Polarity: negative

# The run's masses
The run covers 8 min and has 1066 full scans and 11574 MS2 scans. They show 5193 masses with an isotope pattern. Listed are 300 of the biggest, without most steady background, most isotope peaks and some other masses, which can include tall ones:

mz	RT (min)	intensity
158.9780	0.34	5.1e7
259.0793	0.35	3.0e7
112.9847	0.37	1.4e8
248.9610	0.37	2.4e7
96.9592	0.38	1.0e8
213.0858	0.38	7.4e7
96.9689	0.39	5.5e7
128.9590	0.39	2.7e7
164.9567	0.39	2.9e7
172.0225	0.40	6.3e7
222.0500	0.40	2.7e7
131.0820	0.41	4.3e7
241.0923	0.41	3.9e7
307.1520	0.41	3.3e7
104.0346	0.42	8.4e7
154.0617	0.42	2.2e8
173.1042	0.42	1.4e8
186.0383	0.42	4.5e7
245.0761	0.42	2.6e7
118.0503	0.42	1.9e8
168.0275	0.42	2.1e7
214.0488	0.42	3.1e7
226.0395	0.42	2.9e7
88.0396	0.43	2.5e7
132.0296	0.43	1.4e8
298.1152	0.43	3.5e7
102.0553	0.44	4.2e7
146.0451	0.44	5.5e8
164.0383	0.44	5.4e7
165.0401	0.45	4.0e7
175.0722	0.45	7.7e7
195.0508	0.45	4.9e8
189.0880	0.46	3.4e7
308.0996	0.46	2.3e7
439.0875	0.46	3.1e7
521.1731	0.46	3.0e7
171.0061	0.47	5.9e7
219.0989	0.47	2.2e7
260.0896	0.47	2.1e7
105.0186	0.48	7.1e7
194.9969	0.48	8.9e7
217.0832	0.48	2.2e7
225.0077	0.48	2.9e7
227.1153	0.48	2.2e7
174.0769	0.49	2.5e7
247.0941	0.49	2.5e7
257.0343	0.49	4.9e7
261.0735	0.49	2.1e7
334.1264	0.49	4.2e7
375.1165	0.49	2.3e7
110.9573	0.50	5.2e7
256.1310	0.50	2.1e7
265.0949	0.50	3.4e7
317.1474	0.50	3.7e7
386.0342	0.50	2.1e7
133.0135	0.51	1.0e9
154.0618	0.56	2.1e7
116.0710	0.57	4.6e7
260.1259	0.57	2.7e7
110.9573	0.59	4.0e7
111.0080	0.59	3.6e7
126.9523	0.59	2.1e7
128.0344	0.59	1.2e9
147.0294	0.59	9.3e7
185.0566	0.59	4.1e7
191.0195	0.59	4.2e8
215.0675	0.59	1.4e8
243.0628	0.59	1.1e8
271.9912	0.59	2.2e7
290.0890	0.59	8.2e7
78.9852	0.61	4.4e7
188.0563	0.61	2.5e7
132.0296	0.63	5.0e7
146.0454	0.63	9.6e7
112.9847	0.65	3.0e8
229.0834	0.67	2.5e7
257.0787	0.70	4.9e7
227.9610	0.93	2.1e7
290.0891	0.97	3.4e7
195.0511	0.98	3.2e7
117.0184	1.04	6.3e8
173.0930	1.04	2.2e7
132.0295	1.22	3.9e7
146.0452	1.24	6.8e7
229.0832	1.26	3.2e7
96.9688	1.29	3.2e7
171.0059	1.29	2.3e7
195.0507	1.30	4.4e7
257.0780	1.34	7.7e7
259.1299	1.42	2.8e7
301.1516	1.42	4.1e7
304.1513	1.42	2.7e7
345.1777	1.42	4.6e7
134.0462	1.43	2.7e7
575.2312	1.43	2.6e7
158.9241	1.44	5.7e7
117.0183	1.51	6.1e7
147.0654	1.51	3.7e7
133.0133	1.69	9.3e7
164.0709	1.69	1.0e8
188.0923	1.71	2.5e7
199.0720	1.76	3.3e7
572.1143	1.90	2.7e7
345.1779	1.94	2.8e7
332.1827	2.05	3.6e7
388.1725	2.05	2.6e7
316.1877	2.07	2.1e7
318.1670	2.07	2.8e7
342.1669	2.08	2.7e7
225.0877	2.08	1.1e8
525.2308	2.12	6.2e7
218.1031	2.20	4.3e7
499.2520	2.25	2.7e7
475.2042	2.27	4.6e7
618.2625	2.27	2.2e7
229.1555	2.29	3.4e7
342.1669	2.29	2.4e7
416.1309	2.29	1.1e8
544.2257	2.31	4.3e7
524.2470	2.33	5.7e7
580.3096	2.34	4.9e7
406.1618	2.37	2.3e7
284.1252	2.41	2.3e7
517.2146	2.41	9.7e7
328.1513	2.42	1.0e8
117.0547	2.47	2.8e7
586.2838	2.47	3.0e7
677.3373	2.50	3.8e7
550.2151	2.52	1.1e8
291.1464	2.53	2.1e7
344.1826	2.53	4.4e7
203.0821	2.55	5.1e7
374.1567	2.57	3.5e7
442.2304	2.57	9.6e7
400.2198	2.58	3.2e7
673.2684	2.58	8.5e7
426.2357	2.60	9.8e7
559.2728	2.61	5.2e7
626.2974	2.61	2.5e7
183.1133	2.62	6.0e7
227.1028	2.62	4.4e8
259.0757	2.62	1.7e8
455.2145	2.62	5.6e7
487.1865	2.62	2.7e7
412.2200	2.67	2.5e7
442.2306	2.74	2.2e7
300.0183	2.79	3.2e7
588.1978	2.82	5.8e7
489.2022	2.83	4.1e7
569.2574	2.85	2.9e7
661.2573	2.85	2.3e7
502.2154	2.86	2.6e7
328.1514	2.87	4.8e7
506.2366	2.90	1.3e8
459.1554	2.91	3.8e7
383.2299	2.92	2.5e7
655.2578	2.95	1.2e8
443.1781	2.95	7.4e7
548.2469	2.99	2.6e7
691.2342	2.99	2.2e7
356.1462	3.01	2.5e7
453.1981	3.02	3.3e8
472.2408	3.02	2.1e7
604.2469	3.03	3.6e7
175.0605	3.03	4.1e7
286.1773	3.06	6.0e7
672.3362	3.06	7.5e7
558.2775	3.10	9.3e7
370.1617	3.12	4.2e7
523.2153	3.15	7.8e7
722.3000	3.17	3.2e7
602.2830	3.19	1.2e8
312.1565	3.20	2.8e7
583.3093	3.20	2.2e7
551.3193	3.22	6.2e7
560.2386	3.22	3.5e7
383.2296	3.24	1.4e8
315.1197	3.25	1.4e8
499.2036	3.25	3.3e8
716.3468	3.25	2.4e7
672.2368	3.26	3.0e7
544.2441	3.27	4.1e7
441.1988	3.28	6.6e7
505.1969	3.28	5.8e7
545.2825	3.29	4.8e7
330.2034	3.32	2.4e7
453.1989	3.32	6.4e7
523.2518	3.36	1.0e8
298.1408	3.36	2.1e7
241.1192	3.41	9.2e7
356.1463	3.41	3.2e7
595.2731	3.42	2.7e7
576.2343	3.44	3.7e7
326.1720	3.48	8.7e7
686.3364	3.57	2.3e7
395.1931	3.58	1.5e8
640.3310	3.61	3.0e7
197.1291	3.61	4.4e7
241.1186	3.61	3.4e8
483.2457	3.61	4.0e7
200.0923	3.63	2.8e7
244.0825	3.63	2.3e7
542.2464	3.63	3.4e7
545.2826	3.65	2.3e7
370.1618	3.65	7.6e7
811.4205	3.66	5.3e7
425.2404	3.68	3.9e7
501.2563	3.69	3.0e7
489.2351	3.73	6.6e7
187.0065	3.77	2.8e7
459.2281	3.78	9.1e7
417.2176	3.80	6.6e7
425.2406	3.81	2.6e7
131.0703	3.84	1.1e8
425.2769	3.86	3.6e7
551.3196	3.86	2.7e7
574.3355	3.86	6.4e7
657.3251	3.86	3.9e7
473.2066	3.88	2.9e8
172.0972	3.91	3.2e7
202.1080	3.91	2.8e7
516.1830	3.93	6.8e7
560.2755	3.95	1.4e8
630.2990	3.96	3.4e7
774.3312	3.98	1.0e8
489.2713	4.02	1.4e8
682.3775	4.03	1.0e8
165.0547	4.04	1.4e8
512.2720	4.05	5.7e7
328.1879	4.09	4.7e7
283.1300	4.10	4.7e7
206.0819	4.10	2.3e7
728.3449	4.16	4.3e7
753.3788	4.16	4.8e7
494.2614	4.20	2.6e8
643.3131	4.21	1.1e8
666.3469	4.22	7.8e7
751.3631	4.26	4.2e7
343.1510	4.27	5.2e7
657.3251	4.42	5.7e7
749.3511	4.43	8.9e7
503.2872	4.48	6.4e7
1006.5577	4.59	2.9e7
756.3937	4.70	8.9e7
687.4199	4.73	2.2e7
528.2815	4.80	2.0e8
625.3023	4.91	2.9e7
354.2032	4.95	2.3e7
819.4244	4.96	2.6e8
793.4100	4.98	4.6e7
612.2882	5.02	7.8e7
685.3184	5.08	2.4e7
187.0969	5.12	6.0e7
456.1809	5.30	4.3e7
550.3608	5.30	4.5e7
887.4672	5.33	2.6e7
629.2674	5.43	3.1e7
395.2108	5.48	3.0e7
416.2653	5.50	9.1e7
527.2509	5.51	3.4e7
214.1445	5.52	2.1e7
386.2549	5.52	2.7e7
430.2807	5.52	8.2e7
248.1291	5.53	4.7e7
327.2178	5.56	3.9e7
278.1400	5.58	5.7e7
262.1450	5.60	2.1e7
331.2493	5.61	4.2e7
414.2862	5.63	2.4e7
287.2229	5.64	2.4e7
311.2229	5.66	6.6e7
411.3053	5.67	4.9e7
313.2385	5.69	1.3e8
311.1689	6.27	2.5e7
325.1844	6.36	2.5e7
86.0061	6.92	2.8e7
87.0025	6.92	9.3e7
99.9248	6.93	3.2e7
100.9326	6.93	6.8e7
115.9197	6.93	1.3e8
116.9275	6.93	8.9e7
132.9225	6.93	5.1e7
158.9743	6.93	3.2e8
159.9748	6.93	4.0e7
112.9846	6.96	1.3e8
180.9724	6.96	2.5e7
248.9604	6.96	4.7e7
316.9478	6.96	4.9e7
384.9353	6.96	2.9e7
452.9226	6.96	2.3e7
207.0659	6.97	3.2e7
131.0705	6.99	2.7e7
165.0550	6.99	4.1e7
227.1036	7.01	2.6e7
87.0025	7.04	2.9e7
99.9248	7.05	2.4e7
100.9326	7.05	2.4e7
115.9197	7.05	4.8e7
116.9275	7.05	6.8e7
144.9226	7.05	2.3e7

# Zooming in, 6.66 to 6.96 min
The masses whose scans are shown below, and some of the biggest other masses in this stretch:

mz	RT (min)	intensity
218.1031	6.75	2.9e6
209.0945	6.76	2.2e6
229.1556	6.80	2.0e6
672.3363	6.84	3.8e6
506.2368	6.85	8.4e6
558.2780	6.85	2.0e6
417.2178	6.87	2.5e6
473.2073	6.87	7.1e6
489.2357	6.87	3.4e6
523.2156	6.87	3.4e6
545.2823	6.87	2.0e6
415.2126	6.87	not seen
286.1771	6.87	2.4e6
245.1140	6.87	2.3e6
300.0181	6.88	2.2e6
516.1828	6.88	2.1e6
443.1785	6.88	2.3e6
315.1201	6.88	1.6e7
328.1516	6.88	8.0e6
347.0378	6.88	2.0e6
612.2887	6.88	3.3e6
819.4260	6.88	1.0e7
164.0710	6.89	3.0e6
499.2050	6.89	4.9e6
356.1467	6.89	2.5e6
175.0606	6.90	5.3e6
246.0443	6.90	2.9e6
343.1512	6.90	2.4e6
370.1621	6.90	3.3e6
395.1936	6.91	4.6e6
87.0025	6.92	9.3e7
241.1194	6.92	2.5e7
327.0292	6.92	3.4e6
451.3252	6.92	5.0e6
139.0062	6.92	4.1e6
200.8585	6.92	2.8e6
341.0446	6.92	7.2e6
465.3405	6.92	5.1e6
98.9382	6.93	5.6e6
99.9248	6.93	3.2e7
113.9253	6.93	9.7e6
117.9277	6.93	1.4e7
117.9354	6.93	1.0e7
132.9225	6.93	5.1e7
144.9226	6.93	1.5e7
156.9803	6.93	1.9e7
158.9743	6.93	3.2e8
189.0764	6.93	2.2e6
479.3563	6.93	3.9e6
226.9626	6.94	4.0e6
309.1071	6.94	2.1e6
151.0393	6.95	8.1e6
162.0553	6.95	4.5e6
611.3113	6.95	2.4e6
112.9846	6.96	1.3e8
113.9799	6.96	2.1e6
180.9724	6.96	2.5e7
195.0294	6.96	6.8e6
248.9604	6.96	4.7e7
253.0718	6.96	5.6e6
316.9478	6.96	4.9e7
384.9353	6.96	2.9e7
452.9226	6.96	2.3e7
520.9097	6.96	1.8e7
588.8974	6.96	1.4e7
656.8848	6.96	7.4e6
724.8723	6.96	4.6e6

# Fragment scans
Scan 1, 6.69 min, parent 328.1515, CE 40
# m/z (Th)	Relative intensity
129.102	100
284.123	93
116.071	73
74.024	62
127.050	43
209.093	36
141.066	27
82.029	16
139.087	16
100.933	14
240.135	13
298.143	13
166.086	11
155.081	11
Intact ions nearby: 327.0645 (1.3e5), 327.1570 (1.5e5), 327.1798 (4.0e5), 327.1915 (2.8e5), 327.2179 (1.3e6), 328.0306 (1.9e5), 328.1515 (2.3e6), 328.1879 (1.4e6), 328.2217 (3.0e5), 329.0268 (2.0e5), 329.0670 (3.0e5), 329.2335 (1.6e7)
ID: Likely formula C14H23N3O6 ([M-H]-, ion C14H22N3O6-). Confidence 0.83.
Possible structures (probability):
- CC(C)C(NC(=O)C1CCC(=O)N1)C(=O)NC(C(=O)O)C(C)O as [M-H]- (in silico) 0.07
- Glu-Val-Thr, CC(C)C(NC(=O)C(N)CCC(=O)O)C(=O)NC(C(=O)O)C(C)O as [M-H-H2O]- 0.05
- not listed 0.88
Peaks:
- 74.024 = C2H4NO2-
- 82.029 = C4H4NO-
- 116.071 = C5H10NO2-
- 127.050 = C5H7N2O2-
- 129.102 = C6H13N2O-
- 139.087 = C7H11N2O-
- 141.066 = C6H9N2O2-
- 155.081 = C7H11N2O2-
- 166.086 = C9H12NO2-
- 284.123 = C12H18N3O5- loss of C2H4O

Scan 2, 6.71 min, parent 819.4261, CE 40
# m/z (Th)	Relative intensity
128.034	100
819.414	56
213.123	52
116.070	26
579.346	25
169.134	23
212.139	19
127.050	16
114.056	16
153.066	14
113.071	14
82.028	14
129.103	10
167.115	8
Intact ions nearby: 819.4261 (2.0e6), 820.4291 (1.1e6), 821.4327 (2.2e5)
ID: Likely formula C38H60N8O12 ([M-H]-, ion C38H59N8O12-). Confidence 0.74. Class: Polypeptides.
Peaks:
- 82.028 = C4H4NO-
- 113.071 = C5H9N2O-
- 114.056 = C5H8NO2-
- 116.070 = C5H10NO2-
- 127.050 = C5H7N2O2-
- 128.034 = C5H6NO3-
- 129.103 = C6H13N2O-
- 153.066 = C7H9N2O2-
- 169.134 = C9H17N2O-
- 212.139 = C10H18N3O2-
- 213.123 = C10H17N2O3-
- 819.414 = C38H59N8O12- precursor

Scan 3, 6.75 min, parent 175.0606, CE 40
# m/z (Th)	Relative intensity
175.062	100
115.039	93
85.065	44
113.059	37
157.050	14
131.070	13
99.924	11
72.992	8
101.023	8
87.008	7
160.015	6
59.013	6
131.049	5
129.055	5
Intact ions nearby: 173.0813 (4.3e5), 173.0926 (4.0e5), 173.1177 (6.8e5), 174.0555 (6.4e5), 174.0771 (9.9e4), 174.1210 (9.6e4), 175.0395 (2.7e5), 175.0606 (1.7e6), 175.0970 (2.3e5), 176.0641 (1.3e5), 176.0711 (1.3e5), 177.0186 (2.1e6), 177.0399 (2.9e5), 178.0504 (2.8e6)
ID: Neutral formula C7H12O5 ([M-H]-); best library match 2-Isopropylmalic acid, SMILES CC(C)C(O)(CC(=O)O)C(=O)O.
Peaks:
- 59.013 = C2H3O2- acetate or sugar cross-ring ion
- 85.065 = C5H9O- loss of C2H2O4
- 113.059 = C6H9O2- loss of CH2O3
- 115.039 = C5H7O3- (piece *C(O)(C(=O)O)C(C)C)
- 129.055 = C6H9O3- loss of CH2O2
- 131.070 = C6H11O3- loss of CO2
- 157.050 = C7H9O4- loss of H2O

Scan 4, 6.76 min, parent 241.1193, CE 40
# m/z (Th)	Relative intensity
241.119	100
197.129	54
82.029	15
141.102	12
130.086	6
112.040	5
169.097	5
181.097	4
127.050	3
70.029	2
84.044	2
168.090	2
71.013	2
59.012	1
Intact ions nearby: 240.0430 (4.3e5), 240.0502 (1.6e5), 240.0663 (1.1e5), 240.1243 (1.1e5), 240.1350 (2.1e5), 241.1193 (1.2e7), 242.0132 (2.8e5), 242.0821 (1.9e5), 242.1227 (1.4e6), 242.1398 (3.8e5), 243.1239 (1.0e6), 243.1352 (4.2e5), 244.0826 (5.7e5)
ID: Composition C11H17N2O4-; not identified further. Confidence 1.00. Class: Carboxylic acids and derivatives. Possibly formed in the source.
Peaks:
- 70.029 = C3H4NO-
- 82.029 = C4H4NO-
- 112.040 = C5H6NO2-
- 127.050 = C5H7N2O2-
- 130.086 = C6H12NO2-
- 141.102 = C7H13N2O-
- 169.097 = C8H13N2O2- loss of C3H4O2
- 181.097 = C9H13N2O2- loss of C2H4O2
- 197.129 = C10H17N2O2- loss of CO2
- 241.119 = C11H17N2O4- precursor

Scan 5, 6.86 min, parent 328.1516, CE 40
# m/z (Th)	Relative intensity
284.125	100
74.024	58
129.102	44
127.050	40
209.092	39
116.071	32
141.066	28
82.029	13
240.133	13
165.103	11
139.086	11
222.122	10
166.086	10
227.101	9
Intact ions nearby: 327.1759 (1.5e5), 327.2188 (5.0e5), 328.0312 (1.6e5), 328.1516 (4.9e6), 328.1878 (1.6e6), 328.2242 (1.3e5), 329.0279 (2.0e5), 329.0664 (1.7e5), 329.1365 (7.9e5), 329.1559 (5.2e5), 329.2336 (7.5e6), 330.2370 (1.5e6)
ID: Small ions: 116.071 C5H10NO2-, 74.024 C2H4NO2-. Ranked ion formulas (unconfirmed): C14H22N3O6- 0.43.

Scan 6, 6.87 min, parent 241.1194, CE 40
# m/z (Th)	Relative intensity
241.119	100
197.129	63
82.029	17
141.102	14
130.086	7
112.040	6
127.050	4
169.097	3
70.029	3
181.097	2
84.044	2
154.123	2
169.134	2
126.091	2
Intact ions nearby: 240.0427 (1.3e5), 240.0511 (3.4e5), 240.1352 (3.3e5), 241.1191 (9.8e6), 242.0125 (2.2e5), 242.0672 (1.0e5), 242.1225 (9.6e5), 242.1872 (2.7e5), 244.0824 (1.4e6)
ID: Composition C11H17N2O4-; not identified further. Confidence 1.00. Class: Carboxylic acids and derivatives. Possibly formed in the source.
Peaks:
- 70.029 = C3H4NO-
- 82.029 = C4H4NO-
- 112.040 = C5H6NO2-
- 127.050 = C5H7N2O2-
- 130.086 = C6H12NO2-
- 141.102 = C7H13N2O-
- 169.097 = C8H13N2O2- loss of C3H4O2
- 197.129 = C10H17N2O2- loss of CO2
- 241.119 = C11H17N2O4- precursor

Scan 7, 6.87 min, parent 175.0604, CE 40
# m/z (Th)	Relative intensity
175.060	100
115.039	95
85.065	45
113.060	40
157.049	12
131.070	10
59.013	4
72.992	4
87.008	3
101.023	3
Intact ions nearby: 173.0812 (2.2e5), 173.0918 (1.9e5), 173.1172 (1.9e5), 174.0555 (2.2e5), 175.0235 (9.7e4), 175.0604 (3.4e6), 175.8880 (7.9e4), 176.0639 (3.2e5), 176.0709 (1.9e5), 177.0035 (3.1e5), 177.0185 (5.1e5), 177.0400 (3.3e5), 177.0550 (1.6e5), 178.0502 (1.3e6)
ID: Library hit: 2-Isopropylmalic acid; C7H12O5; [M-H]-; CC(C)C(O)(CC(=O)O)C(=O)O.
Peaks:
- 59.013 = C2H3O2- acetate or sugar cross-ring ion
- 85.065 = C5H9O- loss of C2H2O4
- 113.060 = C6H9O2- loss of CH2O3
- 115.039 = C5H7O3- (piece *C(O)(C(=O)O)C(C)C)
- 131.070 = C6H11O3- loss of CO2
- 157.049 = C7H9O4- loss of H2O
- 175.060 = C7H11O5- precursor

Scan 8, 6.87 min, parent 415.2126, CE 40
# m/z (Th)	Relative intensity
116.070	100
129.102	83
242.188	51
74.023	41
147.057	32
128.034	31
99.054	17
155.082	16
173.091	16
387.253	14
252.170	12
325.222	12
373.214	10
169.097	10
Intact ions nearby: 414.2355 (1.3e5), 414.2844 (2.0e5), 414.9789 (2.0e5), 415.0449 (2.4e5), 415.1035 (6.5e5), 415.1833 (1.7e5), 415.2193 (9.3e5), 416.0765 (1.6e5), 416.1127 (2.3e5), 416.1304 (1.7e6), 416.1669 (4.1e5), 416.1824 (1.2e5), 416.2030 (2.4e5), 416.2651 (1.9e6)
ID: Small ions: 116.070 C5H10NO2-, 74.023 C2H4NO2-.

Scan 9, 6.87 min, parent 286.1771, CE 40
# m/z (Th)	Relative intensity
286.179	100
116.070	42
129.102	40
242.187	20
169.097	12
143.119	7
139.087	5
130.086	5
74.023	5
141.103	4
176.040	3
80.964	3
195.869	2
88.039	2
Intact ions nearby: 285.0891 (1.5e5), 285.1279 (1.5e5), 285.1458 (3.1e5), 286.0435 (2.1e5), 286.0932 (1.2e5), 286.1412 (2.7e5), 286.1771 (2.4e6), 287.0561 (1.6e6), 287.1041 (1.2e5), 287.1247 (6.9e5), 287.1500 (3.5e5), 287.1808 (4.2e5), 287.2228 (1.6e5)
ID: Small ions: 141.103 C7H13N2O-, 139.087 C7H11N2O-, 116.070 C5H10NO2-, 88.039 C3H6NO2-, 74.023 C2H4NO2-.

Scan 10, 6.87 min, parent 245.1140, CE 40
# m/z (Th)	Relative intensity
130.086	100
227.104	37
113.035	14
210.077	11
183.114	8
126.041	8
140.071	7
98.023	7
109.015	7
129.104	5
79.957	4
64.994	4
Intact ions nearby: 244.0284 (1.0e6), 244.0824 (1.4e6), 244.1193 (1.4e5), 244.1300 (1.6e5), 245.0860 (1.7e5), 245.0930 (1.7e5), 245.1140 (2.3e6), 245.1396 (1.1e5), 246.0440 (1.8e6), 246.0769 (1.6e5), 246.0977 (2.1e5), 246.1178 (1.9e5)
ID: Likely formula C10H18N2O5 ([M-H]-, ion C10H17N2O5-). Confidence 0.98. Class: Carboxylic acids and derivatives.
Possible structures for C10H18N2O5 [M-H]- (probability):
- aspartylleucine, CC(C)CC(NC(=O)C(N)CC(=O)O)C(=O)O 0.16
- Asp-Ile, CCC(C)C(NC(=O)C(N)CC(=O)O)C(=O)O 0.14
- not listed 0.70
Peaks:
- 98.023 = C4H4NO2-
- 113.035 = C4H5N2O2-
- 130.086 = C6H12NO2-
- 140.071 = C7H10NO2-
- 210.077 = C10H12NO4- loss of H2O + NH3

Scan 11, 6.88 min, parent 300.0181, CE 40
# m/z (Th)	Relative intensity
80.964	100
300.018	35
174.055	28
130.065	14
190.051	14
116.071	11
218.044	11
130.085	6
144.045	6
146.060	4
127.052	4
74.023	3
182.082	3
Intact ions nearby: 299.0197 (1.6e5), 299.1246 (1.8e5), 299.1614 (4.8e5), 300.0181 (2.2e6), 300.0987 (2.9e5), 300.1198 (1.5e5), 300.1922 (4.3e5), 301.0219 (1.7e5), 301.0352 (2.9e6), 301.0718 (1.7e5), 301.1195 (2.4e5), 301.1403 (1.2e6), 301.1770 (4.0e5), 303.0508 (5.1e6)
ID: Likely formula C11H11NO7S ([M-H]-, ion C11H10NO7S-). Confidence 0.92.
Peaks:
- 80.964 = HO3S-
- 130.065 = C9H8N-
- 144.045 = C9H6NO-
- 146.060 = C9H8NO-
- 174.055 = C10H8NO2-
- 218.044 = C11H8NO4- loss of H2O3S
- 300.018 = C11H10NO7S- precursor

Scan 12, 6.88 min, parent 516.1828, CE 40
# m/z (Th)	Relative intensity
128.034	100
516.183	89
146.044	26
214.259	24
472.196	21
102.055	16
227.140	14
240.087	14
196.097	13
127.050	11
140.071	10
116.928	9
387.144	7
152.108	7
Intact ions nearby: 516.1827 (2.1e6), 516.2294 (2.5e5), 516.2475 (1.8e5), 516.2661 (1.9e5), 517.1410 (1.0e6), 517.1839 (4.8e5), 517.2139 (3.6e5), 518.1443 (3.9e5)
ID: Small ions: 152.108 C9H14NO-, 102.055 C4H8NO2-.

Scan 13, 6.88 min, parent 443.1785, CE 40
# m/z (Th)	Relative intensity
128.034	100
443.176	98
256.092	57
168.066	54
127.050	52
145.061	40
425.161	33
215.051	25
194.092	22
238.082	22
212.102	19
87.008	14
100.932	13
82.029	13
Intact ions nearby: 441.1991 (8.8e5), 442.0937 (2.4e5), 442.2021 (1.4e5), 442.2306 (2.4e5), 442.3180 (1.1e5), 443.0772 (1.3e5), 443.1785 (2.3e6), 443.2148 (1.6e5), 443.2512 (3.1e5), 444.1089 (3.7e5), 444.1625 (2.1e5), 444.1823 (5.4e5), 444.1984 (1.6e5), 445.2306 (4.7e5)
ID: Likely magnesium adduct ion: MgC16H34NO9Cl-. Confidence 0.53.

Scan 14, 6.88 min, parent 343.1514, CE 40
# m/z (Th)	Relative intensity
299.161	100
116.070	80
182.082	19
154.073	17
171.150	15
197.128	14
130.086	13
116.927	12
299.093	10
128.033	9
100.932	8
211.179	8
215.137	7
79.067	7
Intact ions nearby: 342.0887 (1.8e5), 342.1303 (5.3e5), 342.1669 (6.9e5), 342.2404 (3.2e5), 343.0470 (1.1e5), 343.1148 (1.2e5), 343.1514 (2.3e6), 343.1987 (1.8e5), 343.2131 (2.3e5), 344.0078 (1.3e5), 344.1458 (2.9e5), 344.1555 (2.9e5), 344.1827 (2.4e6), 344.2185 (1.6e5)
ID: Ion formula probably C15H23N2O7-. Confidence 0.71.
Peaks:
- 116.070 = C5H10NO2-
- 128.033 = C5H6NO3-
- 130.086 = C6H12NO2-
- 171.150 = C9H19N2O-
- 182.082 = C9H12NO3-
- 197.128 = C10H17N2O2-
- 211.179 = C12H23N2O-
- 215.137 = C10H19N2O3-
- 299.161 = C14H23N2O5- loss of CO2

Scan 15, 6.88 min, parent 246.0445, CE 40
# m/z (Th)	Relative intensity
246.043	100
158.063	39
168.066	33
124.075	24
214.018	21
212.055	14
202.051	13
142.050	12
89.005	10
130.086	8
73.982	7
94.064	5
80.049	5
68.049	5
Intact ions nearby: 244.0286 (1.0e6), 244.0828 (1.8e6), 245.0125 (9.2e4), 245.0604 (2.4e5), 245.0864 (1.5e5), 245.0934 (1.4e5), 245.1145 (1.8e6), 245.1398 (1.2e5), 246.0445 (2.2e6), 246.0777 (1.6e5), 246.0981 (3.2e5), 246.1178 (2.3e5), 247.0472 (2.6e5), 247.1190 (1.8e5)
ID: Likely formula C9H13NO5S ([M-H]-, ion C9H12NO5S-). Confidence 0.96.
Peaks:
- 68.049 = C4H6N-
- 80.049 = C5H6N-
- 89.005 = C3H5OS-
- 94.064 = C6H8N-
- 124.075 = C7H10NO-
- 130.086 = C6H12NO2-
- 142.050 = C6H8NO3-
- 158.063 = C7H12NOS- loss of C2O4
- 168.066 = C8H10NO3- loss of CH2O2S
- 202.051 = C8H12NO3S- loss of CO2
- 212.055 = C9H10NO5- loss of H2S
- 214.018 = C8H8NO4S- loss of CH4O
- 246.043 = C9H12NO5S- precursor

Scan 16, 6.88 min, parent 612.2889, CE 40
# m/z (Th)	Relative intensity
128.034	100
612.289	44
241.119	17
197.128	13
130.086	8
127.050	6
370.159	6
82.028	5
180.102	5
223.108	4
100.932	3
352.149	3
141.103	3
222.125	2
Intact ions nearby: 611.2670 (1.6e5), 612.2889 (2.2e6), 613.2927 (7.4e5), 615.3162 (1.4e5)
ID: Likely formula C27H43N5O11 ([M-H]-, ion C27H42N5O11-). Confidence 0.89. Class: Polypeptides.
Peaks:
- 127.050 = C5H7N2O2-
- 128.034 = C5H6NO3-
- 130.086 = C6H12NO2-
- 180.102 = C10H14NO2-
- 197.128 = C10H17N2O2-
- 241.119 = C11H17N2O4-
- 370.159 = C16H24N3O7-
- 612.289 = C27H42N5O11- precursor

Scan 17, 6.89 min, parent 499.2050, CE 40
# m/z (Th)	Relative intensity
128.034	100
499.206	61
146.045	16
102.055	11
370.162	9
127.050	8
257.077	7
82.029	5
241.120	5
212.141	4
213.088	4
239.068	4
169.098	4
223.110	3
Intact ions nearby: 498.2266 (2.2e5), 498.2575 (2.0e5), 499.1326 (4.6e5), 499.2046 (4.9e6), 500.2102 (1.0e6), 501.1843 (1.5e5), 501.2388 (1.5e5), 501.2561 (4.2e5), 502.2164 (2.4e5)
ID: Small ions: 128.034 C5H6NO3-, 102.055 C4H8NO2-, 82.029 C4H4NO-. Ranked ion formulas (unconfirmed): C19H36N2O11P- 0.23.

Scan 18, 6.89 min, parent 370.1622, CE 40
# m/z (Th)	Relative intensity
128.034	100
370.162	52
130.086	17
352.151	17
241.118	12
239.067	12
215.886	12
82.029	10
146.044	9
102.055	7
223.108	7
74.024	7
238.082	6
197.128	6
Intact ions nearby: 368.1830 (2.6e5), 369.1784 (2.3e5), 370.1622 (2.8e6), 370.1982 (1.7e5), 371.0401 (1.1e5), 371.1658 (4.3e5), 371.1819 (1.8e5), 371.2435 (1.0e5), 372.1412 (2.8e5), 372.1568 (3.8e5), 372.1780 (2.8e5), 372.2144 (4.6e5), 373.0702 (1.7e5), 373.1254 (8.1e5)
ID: Likely formula C16H25N3O7 ([M-H]-, ion C16H24N3O7-). Confidence 0.98.
Peaks:
- 74.024 = C2H4NO2-
- 82.029 = C4H4NO-
- 102.055 = C4H8NO2-
- 128.034 = C5H6NO3-
- 130.086 = C6H12NO2-
- 146.044 = C5H8NO4-
- 197.128 = C10H17N2O2-
- 223.108 = C11H15N2O3-
- 238.082 = C10H12N3O4-
- 241.118 = C11H17N2O4-
- 352.151 = C16H22N3O6- loss of H2O
- 370.162 = C16H24N3O7- precursor

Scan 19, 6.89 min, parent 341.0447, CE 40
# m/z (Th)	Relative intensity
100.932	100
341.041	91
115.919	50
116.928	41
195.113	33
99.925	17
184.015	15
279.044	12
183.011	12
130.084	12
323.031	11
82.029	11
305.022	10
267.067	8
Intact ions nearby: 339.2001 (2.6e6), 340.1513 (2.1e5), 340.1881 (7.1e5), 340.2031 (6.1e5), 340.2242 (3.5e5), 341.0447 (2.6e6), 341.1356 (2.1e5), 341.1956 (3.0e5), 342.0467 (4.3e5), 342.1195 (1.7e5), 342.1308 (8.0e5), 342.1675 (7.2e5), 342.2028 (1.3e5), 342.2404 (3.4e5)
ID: Losses from the precursor: H2O to 323.031. Small ions: 82.029 C4H4NO-.

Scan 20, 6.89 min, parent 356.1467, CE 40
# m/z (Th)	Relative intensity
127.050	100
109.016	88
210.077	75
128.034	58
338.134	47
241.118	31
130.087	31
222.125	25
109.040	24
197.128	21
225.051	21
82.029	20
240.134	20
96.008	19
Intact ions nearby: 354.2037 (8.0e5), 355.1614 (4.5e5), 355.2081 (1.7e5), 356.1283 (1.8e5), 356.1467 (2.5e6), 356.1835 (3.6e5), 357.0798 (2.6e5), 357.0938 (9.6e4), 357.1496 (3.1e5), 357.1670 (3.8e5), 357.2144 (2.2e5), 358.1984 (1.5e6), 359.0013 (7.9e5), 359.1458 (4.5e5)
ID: Losses from the precursor: H2O to 338.134. Small ions: 128.034 C5H6NO3-. Ranked ion formulas (unconfirmed): C15H22N3O7- 0.40.

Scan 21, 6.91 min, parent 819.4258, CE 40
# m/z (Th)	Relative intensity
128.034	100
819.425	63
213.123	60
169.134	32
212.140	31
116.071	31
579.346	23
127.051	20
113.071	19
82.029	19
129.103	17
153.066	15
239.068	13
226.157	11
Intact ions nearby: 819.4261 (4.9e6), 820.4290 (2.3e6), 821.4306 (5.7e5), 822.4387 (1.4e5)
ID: Likely formula C38H60N8O12 ([M-H]-, ion C38H59N8O12-). Confidence 0.75.
Peaks:
- 82.029 = C4H4NO-
- 113.071 = C5H9N2O-
- 116.071 = C5H10NO2-
- 127.051 = C5H7N2O2-
- 128.034 = C5H6NO3-
- 129.103 = C6H13N2O-
- 153.066 = C7H9N2O2-
- 169.134 = C9H17N2O-
- 213.123 = C10H17N2O3-
- 226.157 = C16H20N-
- 819.425 = C38H59N8O12- precursor

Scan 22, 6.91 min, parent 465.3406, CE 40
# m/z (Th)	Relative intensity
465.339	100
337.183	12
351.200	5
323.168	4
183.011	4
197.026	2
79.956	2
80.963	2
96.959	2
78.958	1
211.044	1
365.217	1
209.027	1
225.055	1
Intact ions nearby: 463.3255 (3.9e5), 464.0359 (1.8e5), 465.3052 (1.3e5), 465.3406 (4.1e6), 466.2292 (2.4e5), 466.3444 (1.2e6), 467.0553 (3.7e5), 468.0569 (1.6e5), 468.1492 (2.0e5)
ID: Ranked ion formulas (unconfirmed): C28H49O3S- 0.26.

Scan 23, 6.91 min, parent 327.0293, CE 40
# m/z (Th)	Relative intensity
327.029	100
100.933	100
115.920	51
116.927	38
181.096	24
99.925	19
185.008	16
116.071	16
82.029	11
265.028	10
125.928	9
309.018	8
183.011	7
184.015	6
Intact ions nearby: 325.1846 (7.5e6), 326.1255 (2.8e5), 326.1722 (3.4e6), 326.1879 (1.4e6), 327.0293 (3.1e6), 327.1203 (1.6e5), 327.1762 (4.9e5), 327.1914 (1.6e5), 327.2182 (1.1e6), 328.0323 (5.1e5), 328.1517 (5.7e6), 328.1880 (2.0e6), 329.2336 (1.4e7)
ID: Likely inorganic or metal-containing ion. Confidence 0.80.

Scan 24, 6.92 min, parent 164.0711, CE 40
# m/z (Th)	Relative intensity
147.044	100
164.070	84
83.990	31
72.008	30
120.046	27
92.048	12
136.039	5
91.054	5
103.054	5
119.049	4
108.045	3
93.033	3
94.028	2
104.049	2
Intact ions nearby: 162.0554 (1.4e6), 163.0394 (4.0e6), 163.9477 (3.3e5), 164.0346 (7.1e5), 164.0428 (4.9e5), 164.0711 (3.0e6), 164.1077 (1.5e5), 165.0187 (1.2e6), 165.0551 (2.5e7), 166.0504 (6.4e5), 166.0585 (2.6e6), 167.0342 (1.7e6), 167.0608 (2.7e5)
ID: Composition C9H10NO2-; not identified further. Confidence 1.00. Class: Carboxylic acids and derivatives. Possibly formed in the source.
Peaks:
- 72.008 = C2H2NO2- loss of C7H8
- 91.054 = C7H7- loss of C2H3NO2
- 92.048 = C6H6N- loss of C3H4O2
- 103.054 = C8H7- loss of CH3NO2
- 120.046 = C7H6NO- loss of C2H4O
- 136.039 = C7H6NO2- loss of C2H4
- 147.044 = C9H7O2- loss of NH3
- 164.070 = C9H10NO2- precursor

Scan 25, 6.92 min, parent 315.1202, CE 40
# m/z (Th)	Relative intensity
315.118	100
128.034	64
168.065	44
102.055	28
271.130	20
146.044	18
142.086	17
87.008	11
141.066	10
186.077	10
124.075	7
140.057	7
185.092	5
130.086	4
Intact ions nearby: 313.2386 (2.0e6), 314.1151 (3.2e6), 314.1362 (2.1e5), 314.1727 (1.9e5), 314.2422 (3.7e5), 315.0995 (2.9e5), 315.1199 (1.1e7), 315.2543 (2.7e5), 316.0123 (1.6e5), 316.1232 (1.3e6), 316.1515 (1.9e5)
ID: Composition C13H19N2O7-; not identified further. Confidence 1.00.
Peaks:
- 87.008 = C3H3O3-
- 102.055 = C4H8NO2-
- 124.075 = C7H10NO-
- 128.034 = C5H6NO3-
- 130.086 = C6H12NO2-
- 141.066 = C6H9N2O2-
- 142.086 = C7H12NO2-
- 146.044 = C5H8NO4-
- 168.065 = C8H10NO3-
- 185.092 = C8H13N2O3-
- 186.077 = C8H12NO4-
- 271.130 = C12H19N2O5- loss of CO2
- 315.118 = C13H19N2O7- precursor

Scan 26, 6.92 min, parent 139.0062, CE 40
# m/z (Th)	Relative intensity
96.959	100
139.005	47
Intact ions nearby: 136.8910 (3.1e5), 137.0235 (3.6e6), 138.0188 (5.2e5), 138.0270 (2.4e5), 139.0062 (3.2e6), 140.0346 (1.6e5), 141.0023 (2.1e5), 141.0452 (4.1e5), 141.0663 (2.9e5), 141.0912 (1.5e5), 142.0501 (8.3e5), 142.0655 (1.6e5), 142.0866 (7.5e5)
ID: Likely formula C3H8O4S ([M-H]-, ion C3H7O4S-). Confidence 0.99. Class: Organic sulfuric acids and derivatives.
Possible structures for C3H8O4S [M-H]- (probability):
- propan-2-yl hydrogen sulfate, CC(C)OS(=O)(=O)O 0.26
- propyl hydrogen sulfate, CCCOS(=O)(=O)O 0.19
- not listed 0.55
Peaks:
- 96.959 = HO4S- loss of C3H6
- 139.005 = C3H7O4S- precursor

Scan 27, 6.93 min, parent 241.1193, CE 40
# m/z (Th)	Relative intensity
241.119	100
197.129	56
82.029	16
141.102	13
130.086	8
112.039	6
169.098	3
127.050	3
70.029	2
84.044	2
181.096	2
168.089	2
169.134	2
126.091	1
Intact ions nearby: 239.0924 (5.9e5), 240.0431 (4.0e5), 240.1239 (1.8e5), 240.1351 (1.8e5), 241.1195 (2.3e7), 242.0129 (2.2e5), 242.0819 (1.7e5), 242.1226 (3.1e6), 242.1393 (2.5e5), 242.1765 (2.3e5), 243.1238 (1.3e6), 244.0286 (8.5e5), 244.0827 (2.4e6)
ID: Composition C11H17N2O4-; not identified further. Possibly formed in the source. Confidence 1.00.
Peaks:
- 70.029 = C3H4NO-
- 82.029 = C4H4NO-
- 112.039 = C5H6NO2-
- 127.050 = C5H7N2O2-
- 130.086 = C6H12NO2-
- 141.102 = C7H13N2O-
- 169.098 = C8H13N2O2- loss of C3H4O2
- 197.129 = C10H17N2O2- loss of CO2
- 241.119 = C11H17N2O4- precursor

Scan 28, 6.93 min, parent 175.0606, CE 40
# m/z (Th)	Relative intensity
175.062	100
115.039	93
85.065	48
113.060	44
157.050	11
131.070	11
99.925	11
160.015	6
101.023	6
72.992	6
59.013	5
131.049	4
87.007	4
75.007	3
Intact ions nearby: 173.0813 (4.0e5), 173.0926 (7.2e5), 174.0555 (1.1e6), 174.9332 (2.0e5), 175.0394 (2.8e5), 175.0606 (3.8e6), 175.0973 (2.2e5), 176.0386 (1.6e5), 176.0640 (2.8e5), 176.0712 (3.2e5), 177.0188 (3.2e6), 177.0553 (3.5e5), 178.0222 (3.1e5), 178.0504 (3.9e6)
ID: 2-Isopropylmalic acid, C7H12O5, [M-H]-, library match (level 2). SMILES CC(C)C(O)(CC(=O)O)C(=O)O. Class: Fatty Acyls.
Peaks:
- 59.013 = C2H3O2- acetate or sugar cross-ring ion
- 85.065 = C5H9O- loss of C2H2O4
- 113.060 = C6H9O2- loss of CH2O3
- 115.039 = C5H7O3- (piece *C(O)(C(=O)O)C(C)C)
- 131.070 = C6H11O3- loss of CO2
- 157.050 = C7H9O4- loss of H2O

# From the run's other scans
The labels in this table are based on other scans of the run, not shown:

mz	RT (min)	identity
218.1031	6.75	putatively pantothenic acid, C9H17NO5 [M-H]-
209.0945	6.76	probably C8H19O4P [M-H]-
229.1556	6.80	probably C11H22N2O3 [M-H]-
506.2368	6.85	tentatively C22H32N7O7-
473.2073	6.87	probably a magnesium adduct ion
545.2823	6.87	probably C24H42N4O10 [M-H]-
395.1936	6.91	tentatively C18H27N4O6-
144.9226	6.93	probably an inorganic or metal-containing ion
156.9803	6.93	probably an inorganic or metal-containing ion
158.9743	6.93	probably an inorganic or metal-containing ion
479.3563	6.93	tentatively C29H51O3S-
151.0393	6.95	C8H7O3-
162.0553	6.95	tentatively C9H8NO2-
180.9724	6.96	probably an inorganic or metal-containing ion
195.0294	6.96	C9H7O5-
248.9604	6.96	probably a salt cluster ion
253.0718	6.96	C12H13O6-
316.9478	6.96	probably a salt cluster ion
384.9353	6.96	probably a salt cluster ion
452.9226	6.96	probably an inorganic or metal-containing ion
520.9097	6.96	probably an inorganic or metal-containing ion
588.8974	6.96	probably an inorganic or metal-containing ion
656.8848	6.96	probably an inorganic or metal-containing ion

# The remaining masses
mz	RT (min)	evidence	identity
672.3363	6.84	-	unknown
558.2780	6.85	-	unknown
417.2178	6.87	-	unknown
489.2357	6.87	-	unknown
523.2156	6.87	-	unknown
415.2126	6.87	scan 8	unknown
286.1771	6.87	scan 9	unknown
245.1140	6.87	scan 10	probably C10H18N2O5 [M-H]-
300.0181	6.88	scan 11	probably C11H11NO7S [M-H]-
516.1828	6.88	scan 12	unknown
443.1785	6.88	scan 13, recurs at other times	probably a magnesium adduct ion (perhaps background, or a peak's tail)
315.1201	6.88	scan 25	C13H19N2O7-
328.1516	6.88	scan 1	probably C14H23N3O6 [M-H]-
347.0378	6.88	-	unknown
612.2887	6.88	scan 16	probably C27H43N5O11 [M-H]-
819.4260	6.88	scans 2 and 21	probably C38H60N8O12 [M-H]-
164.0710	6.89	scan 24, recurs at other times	C9H10NO2- (perhaps background, or a peak's tail)
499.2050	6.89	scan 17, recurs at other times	unknown (perhaps background, or a peak's tail)
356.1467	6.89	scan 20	unknown
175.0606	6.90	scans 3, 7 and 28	putatively 2-Isopropylmalic acid, C7H12O5 [M-H]-
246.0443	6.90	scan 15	probably C9H13NO5S [M-H]-
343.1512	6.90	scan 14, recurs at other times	tentatively C15H23N2O7- (perhaps background, or a peak's tail)
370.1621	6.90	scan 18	probably C16H25N3O7 [M-H]-
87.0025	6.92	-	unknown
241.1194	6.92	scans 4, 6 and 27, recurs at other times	C11H17N2O4- (perhaps background, or a peak's tail)
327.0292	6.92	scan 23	probably an inorganic or metal-containing ion
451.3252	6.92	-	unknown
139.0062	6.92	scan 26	probably C3H8O4S [M-H]-
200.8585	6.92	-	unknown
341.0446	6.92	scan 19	unknown
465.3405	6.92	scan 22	unknown
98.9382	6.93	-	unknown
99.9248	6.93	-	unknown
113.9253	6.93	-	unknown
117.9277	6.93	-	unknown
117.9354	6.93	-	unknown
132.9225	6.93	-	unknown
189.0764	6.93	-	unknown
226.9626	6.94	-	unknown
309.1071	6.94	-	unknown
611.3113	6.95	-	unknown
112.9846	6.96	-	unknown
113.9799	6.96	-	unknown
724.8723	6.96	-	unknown